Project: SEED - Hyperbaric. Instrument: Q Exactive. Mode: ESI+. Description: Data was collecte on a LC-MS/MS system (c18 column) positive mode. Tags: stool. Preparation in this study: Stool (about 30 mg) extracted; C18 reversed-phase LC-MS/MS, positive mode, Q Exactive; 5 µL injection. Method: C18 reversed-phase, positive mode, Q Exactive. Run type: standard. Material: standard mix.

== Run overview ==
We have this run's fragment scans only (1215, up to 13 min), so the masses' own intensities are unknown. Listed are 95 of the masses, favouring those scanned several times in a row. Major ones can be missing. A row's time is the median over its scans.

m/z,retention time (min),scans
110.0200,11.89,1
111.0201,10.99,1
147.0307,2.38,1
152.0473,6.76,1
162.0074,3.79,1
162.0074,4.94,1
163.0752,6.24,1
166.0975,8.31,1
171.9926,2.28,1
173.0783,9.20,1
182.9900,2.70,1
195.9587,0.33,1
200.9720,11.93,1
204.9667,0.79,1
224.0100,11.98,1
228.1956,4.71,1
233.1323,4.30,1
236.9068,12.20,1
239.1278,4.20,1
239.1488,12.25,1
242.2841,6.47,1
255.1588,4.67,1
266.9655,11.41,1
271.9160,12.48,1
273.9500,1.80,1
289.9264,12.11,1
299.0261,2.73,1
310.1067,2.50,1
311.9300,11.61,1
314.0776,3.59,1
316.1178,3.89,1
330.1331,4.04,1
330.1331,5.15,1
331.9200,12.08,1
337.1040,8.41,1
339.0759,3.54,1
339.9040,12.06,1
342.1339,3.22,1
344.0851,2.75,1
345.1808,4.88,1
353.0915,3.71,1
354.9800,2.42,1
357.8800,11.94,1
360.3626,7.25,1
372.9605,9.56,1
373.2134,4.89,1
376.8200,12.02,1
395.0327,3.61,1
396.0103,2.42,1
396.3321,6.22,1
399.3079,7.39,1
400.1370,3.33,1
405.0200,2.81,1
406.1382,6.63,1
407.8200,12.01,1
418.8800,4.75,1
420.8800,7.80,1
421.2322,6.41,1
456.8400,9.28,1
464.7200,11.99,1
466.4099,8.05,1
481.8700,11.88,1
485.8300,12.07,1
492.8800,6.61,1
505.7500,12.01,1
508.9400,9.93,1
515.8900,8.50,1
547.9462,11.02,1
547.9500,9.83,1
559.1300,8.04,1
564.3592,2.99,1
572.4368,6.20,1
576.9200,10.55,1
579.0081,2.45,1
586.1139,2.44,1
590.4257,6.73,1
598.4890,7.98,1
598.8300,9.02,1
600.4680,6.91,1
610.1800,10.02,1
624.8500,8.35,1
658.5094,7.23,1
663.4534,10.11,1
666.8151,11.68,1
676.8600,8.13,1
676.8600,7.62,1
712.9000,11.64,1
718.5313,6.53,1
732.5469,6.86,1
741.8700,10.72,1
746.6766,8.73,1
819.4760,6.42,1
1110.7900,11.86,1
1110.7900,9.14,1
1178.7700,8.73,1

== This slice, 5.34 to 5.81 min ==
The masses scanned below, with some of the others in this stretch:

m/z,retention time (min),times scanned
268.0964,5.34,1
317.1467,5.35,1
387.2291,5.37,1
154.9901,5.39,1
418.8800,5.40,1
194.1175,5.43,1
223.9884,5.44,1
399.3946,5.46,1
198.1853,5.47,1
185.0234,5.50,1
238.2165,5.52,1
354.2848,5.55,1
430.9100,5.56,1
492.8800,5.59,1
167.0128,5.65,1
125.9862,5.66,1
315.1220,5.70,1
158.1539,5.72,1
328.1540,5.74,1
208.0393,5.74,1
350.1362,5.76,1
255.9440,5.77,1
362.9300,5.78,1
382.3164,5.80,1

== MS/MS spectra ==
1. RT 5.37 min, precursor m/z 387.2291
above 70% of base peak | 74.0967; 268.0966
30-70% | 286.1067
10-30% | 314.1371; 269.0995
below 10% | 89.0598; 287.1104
C22H31N2O4+; most likely C22H30N2O4 as [M+H]+. No structure assigned. Confidence 0.90.
Fragment ions: 314.1371 C18H20NO4+ loss of C4H11N; 286.1067 C16H16NO4+ loss of C6H15N; 74.0967 C4H12N+

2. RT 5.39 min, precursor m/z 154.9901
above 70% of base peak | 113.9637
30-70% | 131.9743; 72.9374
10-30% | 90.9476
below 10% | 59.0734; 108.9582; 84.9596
Likely inorganic or metal-containing ion. Confidence 0.80.

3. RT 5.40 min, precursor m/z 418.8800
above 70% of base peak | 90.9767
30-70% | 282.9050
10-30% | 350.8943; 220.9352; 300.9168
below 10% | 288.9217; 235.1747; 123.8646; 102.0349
Likely inorganic or metal-containing ion. Confidence 0.80.

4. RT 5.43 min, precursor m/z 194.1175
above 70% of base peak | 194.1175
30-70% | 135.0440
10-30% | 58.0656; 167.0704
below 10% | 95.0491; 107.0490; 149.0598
Tentatively (4-carboxyphenyl)methyl-trimethylazanium, C[N+](C)(C)Cc1ccc(C(=O)O)cc1 (C11H16NO2, [M]+). Confidence 0.55.
Chance of each structure for C11H16NO2 [M]+: 55% (4-carboxyphenyl)methyl-trimethylazanium, C[N+](C)(C)Cc1ccc(C(=O)O)cc1; 6% (3-carboxyphenyl)methyl-trimethylazanium, C[N+](C)(C)Cc1cccc(C(=O)O)c1; 39% none of these
Fragment ions: 194.1175 C11H16NO2+ precursor; 149.0598 C9H9O2+ loss of C2H7N; 135.0440 C8H7O2+ loss of C3H9N; 107.0490 C7H7O+ loss of C4H9NO; 95.0491 C6H7O+ loss of C5H9NO; 58.0656 C3H8N+ loss of C8H8O2

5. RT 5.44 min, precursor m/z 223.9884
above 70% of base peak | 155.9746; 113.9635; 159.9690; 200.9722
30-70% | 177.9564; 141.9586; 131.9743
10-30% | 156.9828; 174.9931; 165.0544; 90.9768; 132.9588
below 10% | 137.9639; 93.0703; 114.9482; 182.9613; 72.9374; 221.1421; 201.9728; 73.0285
Likely inorganic or metal-containing ion. Confidence 0.80.

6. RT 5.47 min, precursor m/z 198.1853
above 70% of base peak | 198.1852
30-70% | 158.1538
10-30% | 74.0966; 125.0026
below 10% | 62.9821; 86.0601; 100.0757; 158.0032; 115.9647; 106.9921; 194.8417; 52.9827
C12H24NO+; most likely C12H23NO as [M+H]+. No structure assigned. Confidence 0.81.
Fragment ions: 198.1852 C12H24NO+ precursor; 158.1538 C9H20NO+ loss of C3H4; 100.0757 C5H10NO+ loss of C7H14; 86.0601 C4H8NO+ loss of C8H16; 74.0966 C4H12N+ loss of C8H12O

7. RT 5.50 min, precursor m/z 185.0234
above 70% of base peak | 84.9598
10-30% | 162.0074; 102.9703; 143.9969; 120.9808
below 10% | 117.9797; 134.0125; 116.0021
Likely calcium adduct ion: CaC5H9N2O3+. Confidence 0.93.

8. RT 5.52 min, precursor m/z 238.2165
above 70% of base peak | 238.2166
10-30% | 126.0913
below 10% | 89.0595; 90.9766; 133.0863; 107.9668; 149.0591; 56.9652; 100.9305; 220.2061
Tentative composition C15H28NO+. This scan alone may not settle the call.

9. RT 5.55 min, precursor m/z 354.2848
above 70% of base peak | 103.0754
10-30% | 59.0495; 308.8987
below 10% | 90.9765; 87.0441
C17H40NO6+; most likely C17H36O6 as [M+NH4]+. No structure assigned. Confidence 0.84. Likely class: Organooxygen compounds.
Chance of each structure for C17H36O6 [M+NH4]+: 15% CCCCCCOCCOCCOCCOCCOCCOC; 85% none of these
Fragment ions: 103.0754 C5H11O2+; 87.0441 C4H7O2+; 59.0495 C3H7O+

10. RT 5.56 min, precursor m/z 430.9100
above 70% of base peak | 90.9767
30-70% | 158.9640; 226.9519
Likely salt cluster ion. Confidence 0.80.

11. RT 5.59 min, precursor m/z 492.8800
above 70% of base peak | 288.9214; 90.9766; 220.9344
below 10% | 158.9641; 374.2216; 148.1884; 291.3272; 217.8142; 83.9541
Likely inorganic or metal-containing ion. Confidence 0.80.

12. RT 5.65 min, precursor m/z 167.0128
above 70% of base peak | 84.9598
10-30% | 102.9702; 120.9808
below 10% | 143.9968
Likely inorganic or metal-containing ion. Confidence 0.80.

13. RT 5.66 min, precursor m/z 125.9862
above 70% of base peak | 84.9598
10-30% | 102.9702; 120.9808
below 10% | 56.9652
Likely calcium adduct ion: CaC3H4NO2+. Confidence 0.65.

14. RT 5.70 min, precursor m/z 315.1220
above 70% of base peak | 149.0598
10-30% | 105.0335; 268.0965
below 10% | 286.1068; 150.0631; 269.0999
[M+H]+ of C18H18O5, probably Diethylene glycol dibenzoate, O=C(OCCOCCOC(=O)c1ccccc1)c1ccccc1. Confidence 0.83.
Chance of each structure for C18H18O5 [M+H]+: 83% Diethylene glycol dibenzoate, O=C(OCCOCCOC(=O)c1ccccc1)c1ccccc1; 17% none of these
Fragment ions: 149.0598 C9H9O2+ loss of C9H10O3; 105.0335 C7H5O+ benzoyl

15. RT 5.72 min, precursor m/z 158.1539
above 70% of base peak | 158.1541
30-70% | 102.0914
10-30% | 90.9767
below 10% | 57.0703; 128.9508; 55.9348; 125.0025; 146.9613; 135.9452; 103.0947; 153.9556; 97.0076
C9H20NO+; most likely C9H19NO as [M+H]+. No structure assigned. Confidence 0.88.
Chance of each structure for C9H19NO [M+H]+: 6% 3-methyl-N-(2-methylpropyl)butanamide, CC(C)CNC(=O)CC(C)C; 6% N-(2-methylpropyl)pentanamide, CCCCC(=O)NCC(C)C; 5% N,N-dibutylformamide, CCCCN(C=O)CCCC; 83% none of these
Fragment ions: 158.1541 C9H20NO+ precursor; 102.0914 C5H12NO+ loss of C4H8; 57.0703 C4H9+ loss of C5H11NO

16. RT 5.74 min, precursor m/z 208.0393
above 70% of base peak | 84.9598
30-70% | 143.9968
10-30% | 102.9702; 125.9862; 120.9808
Likely calcium adduct ion: CaC7H10N3O2+. Confidence 0.80.

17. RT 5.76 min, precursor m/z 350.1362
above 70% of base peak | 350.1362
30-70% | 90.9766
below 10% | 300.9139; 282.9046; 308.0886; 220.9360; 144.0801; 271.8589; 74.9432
Ion formula C19H21NNaO4+; adduct and structure open. Another ion of the same compound would help confirm this.

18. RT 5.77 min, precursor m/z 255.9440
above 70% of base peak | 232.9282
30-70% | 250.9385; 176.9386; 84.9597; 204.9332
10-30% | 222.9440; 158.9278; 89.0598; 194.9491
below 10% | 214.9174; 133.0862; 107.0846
Likely inorganic or metal-containing ion. Confidence 0.80.

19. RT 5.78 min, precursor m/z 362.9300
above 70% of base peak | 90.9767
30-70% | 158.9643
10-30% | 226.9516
Likely salt cluster ion. Confidence 0.97.

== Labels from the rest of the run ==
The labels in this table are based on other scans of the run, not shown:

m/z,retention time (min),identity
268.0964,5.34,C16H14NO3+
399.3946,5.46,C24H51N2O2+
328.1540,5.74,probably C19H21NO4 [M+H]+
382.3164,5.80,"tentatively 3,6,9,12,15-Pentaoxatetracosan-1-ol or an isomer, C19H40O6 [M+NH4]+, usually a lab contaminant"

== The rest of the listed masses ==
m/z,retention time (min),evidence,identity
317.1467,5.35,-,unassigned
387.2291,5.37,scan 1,probably C22H30N2O4 [M+H]+
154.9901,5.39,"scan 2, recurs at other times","probably an inorganic or metal-containing ion (perhaps background, or a peak's tail)"
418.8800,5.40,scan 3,probably an inorganic or metal-containing ion
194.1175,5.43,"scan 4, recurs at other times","tentatively (4-carboxyphenyl)methyl-trimethylazanium, C11H16NO2 [M]+, usually a lab contaminant (perhaps background, or a peak's tail)"
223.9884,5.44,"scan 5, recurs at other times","probably an inorganic or metal-containing ion (perhaps background, or a peak's tail)"
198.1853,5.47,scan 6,probably C12H23NO [M+H]+
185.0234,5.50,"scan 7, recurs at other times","probably a calcium adduct ion (perhaps background, or a peak's tail)"
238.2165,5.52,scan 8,tentatively C15H28NO+
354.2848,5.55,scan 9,probably C17H36O6 [M+NH4]+
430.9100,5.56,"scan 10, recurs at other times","probably a salt cluster ion (perhaps background, or a peak's tail)"
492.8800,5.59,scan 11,probably an inorganic or metal-containing ion
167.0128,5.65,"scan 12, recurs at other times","probably an inorganic or metal-containing ion (perhaps background, or a peak's tail)"
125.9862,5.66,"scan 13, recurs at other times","probably a calcium adduct ion (perhaps background, or a peak's tail)"
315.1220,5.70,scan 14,"likely Diethylene glycol dibenzoate, C18H18O5 [M+H]+, usually a lab contaminant"
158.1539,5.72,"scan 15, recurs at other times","probably C9H19NO [M+H]+ (perhaps background, or a peak's tail)"
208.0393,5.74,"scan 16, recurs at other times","probably a calcium adduct ion (perhaps background, or a peak's tail)"
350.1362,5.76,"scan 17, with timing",probably [M+Na]+ of the molecule that gives 328.1540 (C19H21NO4)
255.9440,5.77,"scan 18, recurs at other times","probably an inorganic or metal-containing ion (perhaps background, or a peak's tail)"
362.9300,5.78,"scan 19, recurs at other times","probably a salt cluster ion (perhaps background, or a peak's tail)"

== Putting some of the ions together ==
- At 5.74 min, 2 masses probably come from one molecule, C19H21NO4: 328.1540 [M+H]+ and 350.1362 [M+Na]+.